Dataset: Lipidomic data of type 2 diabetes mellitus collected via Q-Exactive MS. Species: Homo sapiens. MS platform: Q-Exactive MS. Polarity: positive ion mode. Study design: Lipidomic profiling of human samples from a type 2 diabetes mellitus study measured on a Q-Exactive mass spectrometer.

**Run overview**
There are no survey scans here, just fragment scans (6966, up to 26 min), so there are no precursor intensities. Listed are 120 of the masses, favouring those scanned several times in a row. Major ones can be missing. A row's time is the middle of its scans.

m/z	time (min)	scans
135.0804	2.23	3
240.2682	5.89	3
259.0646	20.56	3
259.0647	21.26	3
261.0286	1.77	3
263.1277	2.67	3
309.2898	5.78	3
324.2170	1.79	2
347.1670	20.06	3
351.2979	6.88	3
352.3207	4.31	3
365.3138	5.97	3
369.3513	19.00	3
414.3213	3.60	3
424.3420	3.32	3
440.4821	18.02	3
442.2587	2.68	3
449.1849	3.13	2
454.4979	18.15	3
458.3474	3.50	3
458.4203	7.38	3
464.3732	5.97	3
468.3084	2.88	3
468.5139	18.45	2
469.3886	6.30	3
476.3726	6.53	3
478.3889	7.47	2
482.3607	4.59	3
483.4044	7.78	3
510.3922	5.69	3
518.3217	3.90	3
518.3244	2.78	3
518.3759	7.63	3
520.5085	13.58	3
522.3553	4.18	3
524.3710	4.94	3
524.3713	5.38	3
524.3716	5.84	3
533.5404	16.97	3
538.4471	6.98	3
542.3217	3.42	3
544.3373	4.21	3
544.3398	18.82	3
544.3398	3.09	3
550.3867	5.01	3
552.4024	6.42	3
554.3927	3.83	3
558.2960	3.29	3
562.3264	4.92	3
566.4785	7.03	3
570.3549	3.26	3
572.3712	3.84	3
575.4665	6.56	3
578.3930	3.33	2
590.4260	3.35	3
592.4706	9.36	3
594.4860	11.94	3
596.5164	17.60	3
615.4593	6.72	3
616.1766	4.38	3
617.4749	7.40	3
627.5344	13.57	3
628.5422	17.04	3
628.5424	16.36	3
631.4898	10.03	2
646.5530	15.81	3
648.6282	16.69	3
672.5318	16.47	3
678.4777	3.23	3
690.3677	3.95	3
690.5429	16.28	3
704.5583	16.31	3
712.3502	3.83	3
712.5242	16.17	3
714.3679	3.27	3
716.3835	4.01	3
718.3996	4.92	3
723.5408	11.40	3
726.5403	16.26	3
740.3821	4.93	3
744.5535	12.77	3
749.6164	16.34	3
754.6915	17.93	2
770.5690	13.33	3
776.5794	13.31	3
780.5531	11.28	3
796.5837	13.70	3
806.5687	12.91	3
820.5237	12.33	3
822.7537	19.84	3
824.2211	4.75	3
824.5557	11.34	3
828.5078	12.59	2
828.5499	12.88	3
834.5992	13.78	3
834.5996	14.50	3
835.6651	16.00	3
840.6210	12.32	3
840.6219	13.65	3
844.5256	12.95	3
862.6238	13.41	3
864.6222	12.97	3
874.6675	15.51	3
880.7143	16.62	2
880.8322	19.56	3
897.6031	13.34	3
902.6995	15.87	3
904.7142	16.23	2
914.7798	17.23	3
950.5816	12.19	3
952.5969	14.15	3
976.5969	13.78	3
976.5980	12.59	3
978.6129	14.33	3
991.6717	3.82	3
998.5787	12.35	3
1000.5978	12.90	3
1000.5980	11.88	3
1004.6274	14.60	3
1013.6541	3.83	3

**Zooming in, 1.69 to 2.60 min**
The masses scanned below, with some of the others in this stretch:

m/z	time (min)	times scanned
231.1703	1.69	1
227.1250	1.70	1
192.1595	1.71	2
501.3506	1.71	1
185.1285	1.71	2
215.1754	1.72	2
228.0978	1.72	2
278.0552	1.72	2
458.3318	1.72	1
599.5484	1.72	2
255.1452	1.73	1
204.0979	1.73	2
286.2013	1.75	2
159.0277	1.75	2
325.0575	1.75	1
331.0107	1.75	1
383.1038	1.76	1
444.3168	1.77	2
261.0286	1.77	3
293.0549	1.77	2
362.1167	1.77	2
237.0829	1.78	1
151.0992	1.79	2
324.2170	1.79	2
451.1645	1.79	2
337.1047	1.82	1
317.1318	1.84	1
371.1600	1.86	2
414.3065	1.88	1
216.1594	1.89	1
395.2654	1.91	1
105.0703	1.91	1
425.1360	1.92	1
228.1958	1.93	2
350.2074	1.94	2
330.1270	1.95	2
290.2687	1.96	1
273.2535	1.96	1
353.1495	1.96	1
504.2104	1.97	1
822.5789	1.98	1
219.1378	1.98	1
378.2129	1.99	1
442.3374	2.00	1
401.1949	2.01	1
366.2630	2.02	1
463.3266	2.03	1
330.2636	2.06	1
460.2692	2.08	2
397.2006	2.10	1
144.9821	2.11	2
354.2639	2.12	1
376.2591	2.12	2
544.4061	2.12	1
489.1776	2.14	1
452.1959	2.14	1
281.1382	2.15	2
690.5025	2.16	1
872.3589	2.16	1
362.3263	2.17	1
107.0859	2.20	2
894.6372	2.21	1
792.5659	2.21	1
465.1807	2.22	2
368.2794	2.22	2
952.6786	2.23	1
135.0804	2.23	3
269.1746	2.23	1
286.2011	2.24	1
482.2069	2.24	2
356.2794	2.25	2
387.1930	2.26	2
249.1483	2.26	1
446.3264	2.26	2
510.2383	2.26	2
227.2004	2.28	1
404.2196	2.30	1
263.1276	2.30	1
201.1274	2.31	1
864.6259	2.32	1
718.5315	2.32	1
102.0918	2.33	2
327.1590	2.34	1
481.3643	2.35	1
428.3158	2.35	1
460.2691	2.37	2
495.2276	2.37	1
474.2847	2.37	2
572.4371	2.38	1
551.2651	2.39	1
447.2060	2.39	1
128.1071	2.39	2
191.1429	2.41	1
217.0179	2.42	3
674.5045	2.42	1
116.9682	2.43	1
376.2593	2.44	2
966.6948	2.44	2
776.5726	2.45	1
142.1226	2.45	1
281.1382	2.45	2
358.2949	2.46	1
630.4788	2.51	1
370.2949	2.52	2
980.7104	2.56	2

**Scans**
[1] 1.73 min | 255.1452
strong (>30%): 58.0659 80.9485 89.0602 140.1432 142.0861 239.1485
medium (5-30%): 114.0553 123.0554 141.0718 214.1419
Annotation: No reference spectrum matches. No formula scored well. By mass alone: 123.0554 C6H7N2O+, 114.0553 C5H8NO2+, 89.0602 C4H9O2+.

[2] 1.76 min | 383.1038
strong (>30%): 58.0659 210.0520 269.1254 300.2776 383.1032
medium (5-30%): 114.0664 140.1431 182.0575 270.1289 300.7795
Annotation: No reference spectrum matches. No formula scored well. By mass alone: 114.0664 C4H8N3O+.

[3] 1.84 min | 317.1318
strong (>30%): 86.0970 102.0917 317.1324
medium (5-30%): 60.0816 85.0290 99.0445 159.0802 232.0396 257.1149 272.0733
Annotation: Best ion formula, uncertain: C17H21N2O2S+. Class: Benzothiazines.
Candidates for C17H20N2O2S [M+H]+, with the chance of each: Dioxopromethazine, CC(CN1c2ccccc2S(=O)(=O)c2ccccc21)N(C)C 0.22; something else 0.78
Annotated peaks: 317.1324: precursor; 159.0802: C11H11O+; 102.0917: C5H12NO+; 99.0445: C5H7O2+; 86.0970: C5H12N+; 85.0290: C4H5O2+; 60.0816: C3H10N+

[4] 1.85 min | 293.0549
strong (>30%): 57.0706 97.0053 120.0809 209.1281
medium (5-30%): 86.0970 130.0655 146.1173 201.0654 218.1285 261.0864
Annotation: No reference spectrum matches. No formula scored well. By mass alone: 130.0655 C9H8N+, 86.0970 C5H12N+.

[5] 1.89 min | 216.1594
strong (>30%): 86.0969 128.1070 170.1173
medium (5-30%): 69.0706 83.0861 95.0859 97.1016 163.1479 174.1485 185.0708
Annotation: [M+H]+ of C11H21NO3, probably Ethyl 3-(N-butylacetamido)propionate, CCCCN(CCC(=O)OCC)C(C)=O. Class: Carboxylic acids and derivatives.
Candidates for C11H21NO3 [M+H]+, with the chance of each: Ethyl 3-(N-butylacetamido)propionate, CCCCN(CCC(=O)OCC)C(C)=O 0.89; something else 0.11
Annotated peaks: 174.1485: C9H20NO2+ loss of C2H2O; 170.1173: C9H16NO2+ loss of C2H6O; 128.1070: C7H14NO+ loss of C4H8O2; 97.1016: C7H13+; 95.0859: C7H11+; 86.0969: C5H12N+; 83.0861: C6H11+; 69.0706: C5H9+

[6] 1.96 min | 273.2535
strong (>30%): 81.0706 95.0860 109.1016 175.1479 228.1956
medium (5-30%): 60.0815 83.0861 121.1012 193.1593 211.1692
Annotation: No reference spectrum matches. No formula scored well. Precursor loses C2H7N to 228.1956. By mass alone: 83.0861 C6H11+.

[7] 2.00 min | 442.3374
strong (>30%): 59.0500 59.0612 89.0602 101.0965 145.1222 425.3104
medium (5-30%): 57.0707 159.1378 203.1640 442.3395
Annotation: Ion C21H48NO8+, likely [M+NH4]+ of C21H44O8; structure open. Class: Organooxygen compounds.
Candidates for C21H44O8 [M+NH4]+, with the chance of each: CCCCOCCOCCOCCOCCOCCOCCOCCOCCC (in silico) 0.07; CCCCOCCOCCOCCOCCOCCOCCOCCOC(C)C 0.05; something else 0.88
Annotated peaks: 442.3395: precursor; 203.1640: C11H23O3+; 159.1378: C9H19O2+; 145.1222: C8H17O2+; 101.0965: C6H13O+; 89.0602: C4H9O2+; 59.0500: C3H7O+; 57.0707: C4H9+

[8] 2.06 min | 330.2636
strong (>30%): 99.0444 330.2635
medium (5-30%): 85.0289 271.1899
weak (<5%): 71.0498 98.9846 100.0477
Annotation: The ion is C18H36NO4+. Class: Fatty Acyls.
Annotated peaks: 330.2635: precursor; 99.0444: C5H7O2+; 85.0289: C4H5O2+

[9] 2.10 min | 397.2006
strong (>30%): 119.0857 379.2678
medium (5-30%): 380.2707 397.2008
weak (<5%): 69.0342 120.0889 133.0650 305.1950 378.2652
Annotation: The ion is C24H29O5+.
Candidates for C24H30O6 [M+H-H2O]+, with the chance of each: Dimethyldibenzylidene sorbitol, Cc1ccc(C2OC3COC(c4ccc(C)c(C)c4)OC3C(C(O)CO)O2)cc1C 0.21; Cc1ccc(C)c(C2OC3COC(c4cc(C)ccc4C)OC3C(C(O)CO)O2)c1 0.07; something else 0.72
Annotated peaks: 397.2008: precursor; 119.0857: C9H11+

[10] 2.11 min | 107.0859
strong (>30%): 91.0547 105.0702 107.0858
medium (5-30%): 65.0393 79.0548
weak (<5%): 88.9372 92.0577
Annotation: The ion is C8H11+.
Candidates for C8H12O [M+H-H2O]+, with the chance of each: 2,5-dimethylcyclohexa-2,4-dien-1-ol, CC1=CC=C(C)C(O)C1 0.07; 1,5-dimethylcyclohexa-2,4-dien-1-ol, CC1=CC=CC(C)(O)C1 0.06; 1,4-dimethylcyclohexa-2,4-dien-1-ol, CC1=CCC(C)(O)C=C1 0.05; something else 0.82
Annotated peaks: 107.0858: precursor; 91.0547: C7H7+ loss of CH4; 79.0548: C6H7+ loss of C2H4; 65.0393: C5H5+ loss of C3H6

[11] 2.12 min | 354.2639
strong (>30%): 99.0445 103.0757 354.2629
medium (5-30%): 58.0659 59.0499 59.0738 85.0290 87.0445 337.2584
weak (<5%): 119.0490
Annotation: Best ion formula, uncertain: C20H36NO4+.
Annotated peaks: 354.2629: precursor; 119.0490: C8H7O+; 103.0757: C5H11O2+; 99.0445: C5H7O2+; 87.0445: C4H7O2+; 85.0290: C4H5O2+; 59.0499: C3H7O+; 58.0659: C3H8N+

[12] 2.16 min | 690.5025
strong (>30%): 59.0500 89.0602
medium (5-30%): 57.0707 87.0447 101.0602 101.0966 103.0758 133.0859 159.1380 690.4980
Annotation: Ion C33H72NO13+, likely [M+NH4]+ of C33H68O13; structure open. Class: Organooxygen compounds.
Annotated peaks: 690.4980: precursor; 159.1380: C9H19O2+; 133.0859: C6H13O3+; 103.0758: C5H11O2+; 101.0966: C6H13O+; 101.0602: C5H9O2+; 89.0602: C4H9O2+; 87.0447: C4H7O2+; 59.0500: C3H7O+; 57.0707: C4H9+

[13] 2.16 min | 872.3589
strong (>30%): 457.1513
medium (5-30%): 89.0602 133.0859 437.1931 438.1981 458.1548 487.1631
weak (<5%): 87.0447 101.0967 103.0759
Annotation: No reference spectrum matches. No formula scored well. By mass alone: 133.0859 C6H13O3+, 89.0602 C4H9O2+.

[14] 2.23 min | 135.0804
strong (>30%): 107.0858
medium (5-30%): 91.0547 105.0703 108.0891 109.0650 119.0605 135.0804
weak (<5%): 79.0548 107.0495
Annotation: The ion is C9H11O+. Class: Benzene and substituted derivatives.
Annotated peaks: 135.0804: precursor; 109.0650: C7H9O+ loss of C2H2; 107.0858: C8H11+ loss of CO; 105.0703: C8H9+ loss of CH2O; 91.0547: C7H7+ loss of C2H4O

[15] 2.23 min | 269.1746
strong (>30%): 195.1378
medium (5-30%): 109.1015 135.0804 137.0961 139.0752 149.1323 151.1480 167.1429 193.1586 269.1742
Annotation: Ion C15H25O4+, likely [M+H]+ of C15H24O4; structure open.
Annotated peaks: 269.1742: precursor; 195.1378: C12H19O2+ loss of C3H6O2; 193.1586: C13H21O+ loss of C2H4O3; 167.1429: C11H19O+; 151.1480: C11H19+; 149.1323: C11H17+; 139.0752: C8H11O2+; 137.0961: C9H13O+; 135.0804: C9H11O+; 109.1015: C8H13+

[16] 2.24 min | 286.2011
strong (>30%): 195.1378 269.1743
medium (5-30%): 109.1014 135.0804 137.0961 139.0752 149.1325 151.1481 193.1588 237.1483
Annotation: Comes out with scan 15, and together they fit one molecule, C15H24O4, as [M+H]+ there and [M+NH4]+ here. The ion is then C15H28NO4+.
Annotated peaks: 237.1483: C14H21O3+; 195.1378: C12H19O2+ loss of C3H9NO2; 193.1588: C13H21O+ loss of C2H7NO3; 151.1481: C11H19+; 149.1325: C11H17+; 139.0752: C8H11O2+; 137.0961: C9H13O+; 135.0804: C9H11O+; 109.1014: C8H13+

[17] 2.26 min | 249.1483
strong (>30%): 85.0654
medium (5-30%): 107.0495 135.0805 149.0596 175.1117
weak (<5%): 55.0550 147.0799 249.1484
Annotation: The ion is C15H21O3+.
Candidates for C15H20O3 [M+H]+, with the chance of each: 1-(4-ethoxyphenyl)-2-(1-methoxycyclobutyl)ethanone, CCOc1ccc(C(=O)CC2(OC)CCC2)cc1 0.08; 1-(4-ethoxyphenyl)-2-(oxan-2-yl)ethanone, CCOc1ccc(C(=O)CC2CCCCO2)cc1 0.05; something else 0.87
Annotated peaks: 249.1484: precursor; 175.1117: C12H15O+ loss of C3H6O2; 149.0596: C9H9O2+; 135.0805: C9H11O+; 107.0495: C7H7O+; 85.0654: C5H9O+

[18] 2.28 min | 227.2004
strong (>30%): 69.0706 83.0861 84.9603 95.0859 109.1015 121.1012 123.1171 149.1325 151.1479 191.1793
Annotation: Ion C14H27O2+, likely [M+H]+ of C14H26O2; structure open.
Annotated peaks: 191.1793: C14H23+ loss of 2 H2O; 151.1479: C11H19+ loss of C3H8O2; 149.1325: C11H17+; 123.1171: C9H15+; 121.1012: C9H13+; 109.1015: C8H13+; 95.0859: C7H11+; 83.0861: C6H11+; 69.0706: C5H9+

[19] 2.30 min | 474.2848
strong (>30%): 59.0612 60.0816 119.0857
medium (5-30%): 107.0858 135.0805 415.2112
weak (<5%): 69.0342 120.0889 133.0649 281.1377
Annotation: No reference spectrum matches. No formula scored well. By mass alone: 135.0805 C9H11O+, 119.0857 C9H11+, 107.0858 C8H11+.

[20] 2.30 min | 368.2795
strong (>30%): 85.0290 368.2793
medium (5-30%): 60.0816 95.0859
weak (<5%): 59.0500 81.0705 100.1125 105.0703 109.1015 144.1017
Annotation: The ion is C21H38NO4+. Class: Fatty Acyls.
Annotated peaks: 368.2793: precursor; 109.1015: C8H13+; 95.0859: C7H11+; 85.0290: C4H5O2+; 81.0705: C6H9+; 60.0816: C3H10N+

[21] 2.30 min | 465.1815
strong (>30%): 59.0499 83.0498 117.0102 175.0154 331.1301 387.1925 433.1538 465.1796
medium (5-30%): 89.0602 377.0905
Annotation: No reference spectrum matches. No formula scored well. By mass alone: 89.0602 C4H9O2+, 83.0498 C5H7O+.

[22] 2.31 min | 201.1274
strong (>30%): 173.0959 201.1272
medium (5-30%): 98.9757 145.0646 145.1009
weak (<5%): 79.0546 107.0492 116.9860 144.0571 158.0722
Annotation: The ion is C14H17O+.
Candidates for C14H18O2 [M+H-H2O]+, with the chance of each: 3-(4-ethoxyphenyl)cyclohex-2-en-1-ol, CCOc1ccc(C2=CC(O)CCC2)cc1 0.06; cyclopenten-1-yl-(4-ethoxyphenyl)methanol, CCOc1ccc(C(O)C2=CCCC2)cc1 0.05; 6-(4-ethoxyphenyl)bicyclo[3.1.0]hexan-6-ol, CCOc1ccc(C2(O)C3CCCC32)cc1 0.03; 1-(4-ethoxyphenyl)cyclohex-2-en-1-ol, CCOc1ccc(C2(O)C=CCCC2)cc1 0.03; something else 0.83
Annotated peaks: 201.1272: precursor; 173.0959: C12H13O+ loss of C2H4; 145.1009: C11H13+ loss of C3H4O; 145.0646: C10H9O+ loss of C4H8; 107.0492: C7H7O+ loss of C7H10; 79.0546: C6H7+

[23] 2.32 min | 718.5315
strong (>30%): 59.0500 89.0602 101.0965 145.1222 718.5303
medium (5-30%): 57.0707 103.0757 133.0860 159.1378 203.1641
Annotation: Ion C35H76NO13+, likely [M+NH4]+ of C35H72O13; structure open. Class: Organooxygen compounds.
Annotated peaks: 718.5303: precursor; 203.1641: C11H23O3+; 159.1378: C9H19O2+; 145.1222: C8H17O2+; 133.0860: C6H13O3+; 103.0757: C5H11O2+; 101.0965: C6H13O+; 89.0602: C4H9O2+; 59.0500: C3H7O+; 57.0707: C4H9+

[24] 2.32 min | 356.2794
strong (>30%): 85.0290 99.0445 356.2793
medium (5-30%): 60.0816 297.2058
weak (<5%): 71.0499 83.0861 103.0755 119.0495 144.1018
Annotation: CAR 13:1, C20H37NO4, [M+H]+; acylcarnitine by its class-specific fragments. The chain is known only by its carbons and double bonds.
Annotated peaks: 356.2793: precursor; 103.0755: C5H11O2+; 99.0445: C5H7O2+; 85.0290: C4H5O2+; 60.0816: C3H10N+

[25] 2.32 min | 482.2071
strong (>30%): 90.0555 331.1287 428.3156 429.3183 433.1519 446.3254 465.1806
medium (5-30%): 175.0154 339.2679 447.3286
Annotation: Best ion formula, uncertain: C20H38NO8P2+. A better scan would help confirm this.

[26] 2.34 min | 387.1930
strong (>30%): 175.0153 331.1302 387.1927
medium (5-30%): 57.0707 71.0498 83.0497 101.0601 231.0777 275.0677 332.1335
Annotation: Best ion formula, uncertain: C21H27N2O5+.
Annotated peaks: 387.1927: precursor; 331.1302: C17H19N2O5+ loss of C4H8; 275.0677: C13H11N2O5+; 231.0777: C12H11N2O3+; 101.0601: C5H9O2+; 83.0497: C5H7O+; 71.0498: C4H7O+; 57.0707: C4H9+

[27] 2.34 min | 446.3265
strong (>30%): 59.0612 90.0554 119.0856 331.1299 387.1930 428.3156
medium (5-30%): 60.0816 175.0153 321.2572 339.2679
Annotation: The ion is C27H44NO4+.

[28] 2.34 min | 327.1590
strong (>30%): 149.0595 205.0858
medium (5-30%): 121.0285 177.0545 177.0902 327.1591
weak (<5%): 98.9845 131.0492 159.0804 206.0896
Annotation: Ion C20H23O4+, likely [M+H]+ of C20H22O4; structure open. Class: Organooxygen compounds.
Candidates for C20H22O4 [M+H]+, with the chance of each: CCOc1ccc(C(=O)CCC(=O)c2ccc(OCC)cc2)cc1 (in silico) 0.21; something else 0.79
Annotated peaks: 327.1591: precursor; 205.0858: C12H13O3+; 177.0545: C10H9O3+; 149.0595: C9H9O2+; 121.0285: C7H5O2+

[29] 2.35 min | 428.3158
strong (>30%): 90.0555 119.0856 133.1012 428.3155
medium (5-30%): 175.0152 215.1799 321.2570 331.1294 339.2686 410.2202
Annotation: The ion is C27H42NO3+. Class: Steroids and steroid derivatives.
Annotated peaks: 428.3155: precursor; 339.2686: C24H35O+ loss of C3H7NO2; 215.1799: C16H23+; 133.1012: C10H13+; 119.0856: C9H11+; 90.0555: C3H8NO2+

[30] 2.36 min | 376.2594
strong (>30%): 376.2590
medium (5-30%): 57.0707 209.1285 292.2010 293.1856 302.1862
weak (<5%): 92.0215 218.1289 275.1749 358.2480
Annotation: The ion is C21H34N3O3+.

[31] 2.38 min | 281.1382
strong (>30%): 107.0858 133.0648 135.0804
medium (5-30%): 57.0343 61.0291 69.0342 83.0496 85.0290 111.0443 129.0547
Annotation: The ion is C15H21O5+.
Annotated peaks: 135.0804: C9H11O+; 133.0648: C9H9O+; 129.0547: C6H9O3+; 111.0443: C6H7O2+; 107.0858: C8H11+; 85.0290: C4H5O2+; 83.0496: C5H7O+; 69.0342: C4H5O+; 61.0291: C2H5O2+; 57.0343: C3H5O+

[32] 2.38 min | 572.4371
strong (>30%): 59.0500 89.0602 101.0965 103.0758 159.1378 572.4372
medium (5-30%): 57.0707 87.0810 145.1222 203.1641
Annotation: Ion C28H62NO10+, likely [M+NH4]+ of C28H58O10; structure open. Class: Organooxygen compounds.
Annotated peaks: 572.4372: precursor; 203.1641: C11H23O3+; 159.1378: C9H19O2+; 145.1222: C8H17O2+; 103.0758: C5H11O2+; 101.0965: C6H13O+; 89.0602: C4H9O2+; 87.0810: C5H11O+; 59.0500: C3H7O+; 57.0707: C4H9+

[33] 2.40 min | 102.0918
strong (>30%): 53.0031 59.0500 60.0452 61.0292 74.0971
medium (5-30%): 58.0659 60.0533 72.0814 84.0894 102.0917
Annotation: Best ion formula, uncertain: C5H12NO+.
Annotated peaks: 102.0917: precursor; 74.0971: C4H12N+ loss of CO; 72.0814: C4H10N+ loss of CH2O; 60.0452: C2H6NO+ loss of C3H6; 59.0500: C3H7O+ loss of C2H5N; 58.0659: C3H8N+ loss of C2H4O

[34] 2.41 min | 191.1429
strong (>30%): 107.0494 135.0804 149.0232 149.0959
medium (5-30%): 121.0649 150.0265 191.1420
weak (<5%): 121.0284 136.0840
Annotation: The ion is C13H19O+.
Annotated peaks: 191.1420: precursor; 149.0959: C10H13O+ loss of C3H6; 135.0804: C9H11O+ loss of C4H8; 121.0649: C8H9O+ loss of C5H10; 107.0494: C7H7O+ loss of C6H12

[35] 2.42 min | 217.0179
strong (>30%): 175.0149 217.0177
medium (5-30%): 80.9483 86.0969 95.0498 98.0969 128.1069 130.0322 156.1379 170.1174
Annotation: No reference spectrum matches. No formula scored well. By mass alone: 95.0498 C6H7O+.

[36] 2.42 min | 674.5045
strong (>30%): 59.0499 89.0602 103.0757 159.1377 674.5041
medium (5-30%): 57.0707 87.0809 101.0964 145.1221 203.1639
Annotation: Ion C33H72NO12+, likely [M+NH4]+ of C33H68O12; structure open. Class: Organooxygen compounds.
Annotated peaks: 674.5041: precursor; 203.1639: C11H23O3+; 159.1377: C9H19O2+; 145.1221: C8H17O2+; 103.0757: C5H11O2+; 101.0964: C6H13O+; 89.0602: C4H9O2+; 87.0809: C5H11O+; 59.0499: C3H7O+; 57.0707: C4H9+

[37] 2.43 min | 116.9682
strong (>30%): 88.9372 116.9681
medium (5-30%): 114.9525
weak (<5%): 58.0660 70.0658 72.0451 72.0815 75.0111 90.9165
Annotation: Likely inorganic or metal-containing ion.

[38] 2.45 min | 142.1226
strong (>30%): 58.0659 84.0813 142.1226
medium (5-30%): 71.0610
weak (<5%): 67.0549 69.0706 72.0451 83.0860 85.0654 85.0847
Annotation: Ion C8H16NO+, likely [M+H]+ of C8H15NO; structure open.
Annotated peaks: 142.1226: precursor; 84.0813: C5H10N+ loss of C3H6O; 83.0860: C6H11+ loss of C2H5NO; 72.0451: C3H6NO+ loss of C5H10; 58.0659: C3H8N+ loss of C5H8O

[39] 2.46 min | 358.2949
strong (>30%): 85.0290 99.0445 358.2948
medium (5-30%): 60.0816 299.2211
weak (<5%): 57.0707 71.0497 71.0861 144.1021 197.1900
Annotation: CAR 13:0, C20H39NO4, [M+H]+; acylcarnitine by its class-specific fragments.
Annotated peaks: 358.2948: precursor; 99.0445: C5H7O2+; 85.0290: C4H5O2+; 60.0816: C3H10N+

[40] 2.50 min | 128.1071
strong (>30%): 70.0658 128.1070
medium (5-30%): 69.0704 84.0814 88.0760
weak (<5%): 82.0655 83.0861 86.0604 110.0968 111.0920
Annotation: The ion is C7H14NO+.
Annotated peaks: 128.1070: precursor; 110.0968: C7H12N+ loss of H2O; 88.0760: C4H10NO+ loss of C3H4; 86.0604: C4H8NO+ loss of C3H6; 84.0814: C5H10N+ loss of C2H4O; 83.0861: C6H11+ loss of CH3NO; 70.0658: C4H8N+ loss of C3H6O; 69.0704: C5H9+ loss of C2H5NO

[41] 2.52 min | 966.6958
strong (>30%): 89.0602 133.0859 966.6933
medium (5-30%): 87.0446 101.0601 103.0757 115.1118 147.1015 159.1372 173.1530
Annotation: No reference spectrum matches. No formula scored well. By mass alone: 147.1015 C7H15O3+, 133.0859 C6H13O3+, 115.1118 C7H15O+, 103.0757 C5H11O2+, 101.0601 C5H9O2+, 89.0602 C4H9O2+, 87.0446 C4H7O2+.

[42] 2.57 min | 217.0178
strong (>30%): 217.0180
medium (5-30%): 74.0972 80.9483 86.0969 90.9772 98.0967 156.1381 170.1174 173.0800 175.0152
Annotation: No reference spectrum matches. No formula scored well.

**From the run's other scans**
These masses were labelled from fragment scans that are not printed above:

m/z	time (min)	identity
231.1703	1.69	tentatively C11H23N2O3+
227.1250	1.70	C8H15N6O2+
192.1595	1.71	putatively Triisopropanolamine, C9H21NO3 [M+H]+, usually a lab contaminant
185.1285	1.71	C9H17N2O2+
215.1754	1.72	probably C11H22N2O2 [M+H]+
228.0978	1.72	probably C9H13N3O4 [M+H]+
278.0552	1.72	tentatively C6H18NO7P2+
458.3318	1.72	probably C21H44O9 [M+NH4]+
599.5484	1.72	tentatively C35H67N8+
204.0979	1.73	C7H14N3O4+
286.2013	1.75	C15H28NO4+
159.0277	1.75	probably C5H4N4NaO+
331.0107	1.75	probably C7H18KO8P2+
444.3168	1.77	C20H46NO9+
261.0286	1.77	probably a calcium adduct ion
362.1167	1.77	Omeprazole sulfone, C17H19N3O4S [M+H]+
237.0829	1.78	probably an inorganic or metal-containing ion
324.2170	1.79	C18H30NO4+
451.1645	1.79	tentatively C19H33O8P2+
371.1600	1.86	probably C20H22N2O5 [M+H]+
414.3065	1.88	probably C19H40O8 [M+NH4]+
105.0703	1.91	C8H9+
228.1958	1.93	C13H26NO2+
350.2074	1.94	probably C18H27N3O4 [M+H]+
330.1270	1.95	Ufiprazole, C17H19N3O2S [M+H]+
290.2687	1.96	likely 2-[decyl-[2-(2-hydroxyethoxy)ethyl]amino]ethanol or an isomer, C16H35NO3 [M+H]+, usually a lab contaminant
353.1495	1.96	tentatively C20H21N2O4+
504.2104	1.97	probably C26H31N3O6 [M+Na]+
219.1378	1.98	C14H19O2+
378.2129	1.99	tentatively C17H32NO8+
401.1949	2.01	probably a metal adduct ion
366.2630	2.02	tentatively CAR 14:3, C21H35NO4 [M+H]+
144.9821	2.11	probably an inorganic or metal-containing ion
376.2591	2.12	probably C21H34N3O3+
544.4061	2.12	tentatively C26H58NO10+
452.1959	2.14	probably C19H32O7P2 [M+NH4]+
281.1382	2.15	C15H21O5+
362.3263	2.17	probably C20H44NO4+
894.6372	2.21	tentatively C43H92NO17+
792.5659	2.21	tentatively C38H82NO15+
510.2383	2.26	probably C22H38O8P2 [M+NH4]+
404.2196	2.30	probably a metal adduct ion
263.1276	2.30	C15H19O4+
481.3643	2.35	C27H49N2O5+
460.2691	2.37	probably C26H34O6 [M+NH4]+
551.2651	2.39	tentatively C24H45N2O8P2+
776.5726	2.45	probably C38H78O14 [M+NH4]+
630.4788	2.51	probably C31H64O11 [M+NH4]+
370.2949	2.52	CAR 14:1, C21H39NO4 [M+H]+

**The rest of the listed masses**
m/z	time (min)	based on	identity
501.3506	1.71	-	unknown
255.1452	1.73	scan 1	unknown
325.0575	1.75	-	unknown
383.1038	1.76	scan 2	unknown
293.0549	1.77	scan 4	unknown
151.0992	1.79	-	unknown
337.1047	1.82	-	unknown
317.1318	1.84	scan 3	tentatively C17H21N2O2S+
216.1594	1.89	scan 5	likely Ethyl 3-(N-butylacetamido)propionate, C11H21NO3 [M+H]+
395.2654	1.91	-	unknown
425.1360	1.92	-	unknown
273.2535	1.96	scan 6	unknown
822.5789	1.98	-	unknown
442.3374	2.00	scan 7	probably C21H44O8 [M+NH4]+
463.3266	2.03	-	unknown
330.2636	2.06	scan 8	C18H36NO4+
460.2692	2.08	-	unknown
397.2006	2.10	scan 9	C24H29O5+
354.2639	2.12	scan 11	tentatively C20H36NO4+
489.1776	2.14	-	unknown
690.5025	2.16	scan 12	probably C33H68O13 [M+NH4]+
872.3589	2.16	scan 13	unknown
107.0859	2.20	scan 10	C8H11+
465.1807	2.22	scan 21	unknown
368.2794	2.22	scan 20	C21H38NO4+
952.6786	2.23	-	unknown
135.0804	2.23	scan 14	C9H11O+
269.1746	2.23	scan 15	probably C15H24O4 [M+H]+
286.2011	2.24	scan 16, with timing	probably [M+NH4]+ of the molecule that gives 269.1746 (C15H24O4)
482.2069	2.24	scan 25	tentatively C20H38NO8P2+
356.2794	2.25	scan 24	CAR 13:1, C20H37NO4 [M+H]+
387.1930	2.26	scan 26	tentatively C21H27N2O5+
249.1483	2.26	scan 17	C15H21O3+
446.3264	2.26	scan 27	probably C27H44NO4+
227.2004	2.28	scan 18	probably C14H26O2 [M+H]+
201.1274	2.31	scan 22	C14H17O+
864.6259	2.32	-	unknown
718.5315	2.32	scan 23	probably C35H72O13 [M+NH4]+
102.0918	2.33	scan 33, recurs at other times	tentatively C5H12NO+ (perhaps background, or a peak's tail)
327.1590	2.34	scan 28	probably C20H22O4 [M+H]+
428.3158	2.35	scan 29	C27H42NO3+
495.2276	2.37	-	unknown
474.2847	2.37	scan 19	unknown
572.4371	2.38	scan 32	probably C28H58O10 [M+NH4]+
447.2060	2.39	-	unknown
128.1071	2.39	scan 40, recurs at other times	C7H14NO+ (perhaps background, or a peak's tail)
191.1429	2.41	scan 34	C13H19O+
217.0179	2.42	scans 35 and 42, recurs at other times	unknown (perhaps background, or a peak's tail)
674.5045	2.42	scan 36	probably C33H68O12 [M+NH4]+
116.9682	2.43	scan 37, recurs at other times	probably an inorganic or metal-containing ion (perhaps background, or a peak's tail)
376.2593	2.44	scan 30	probably C21H34N3O3+
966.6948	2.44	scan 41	unknown
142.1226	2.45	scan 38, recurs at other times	probably C8H15NO [M+H]+ (perhaps background, or a peak's tail)
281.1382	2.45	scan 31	C15H21O5+
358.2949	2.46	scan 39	CAR 13:0, C20H39NO4 [M+H]+
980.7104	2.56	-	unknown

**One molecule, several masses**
- At 2.23 min, 2 masses probably come from one molecule, C15H24O4: 269.1746 [M+H]+ and 286.2011 [M+NH4]+.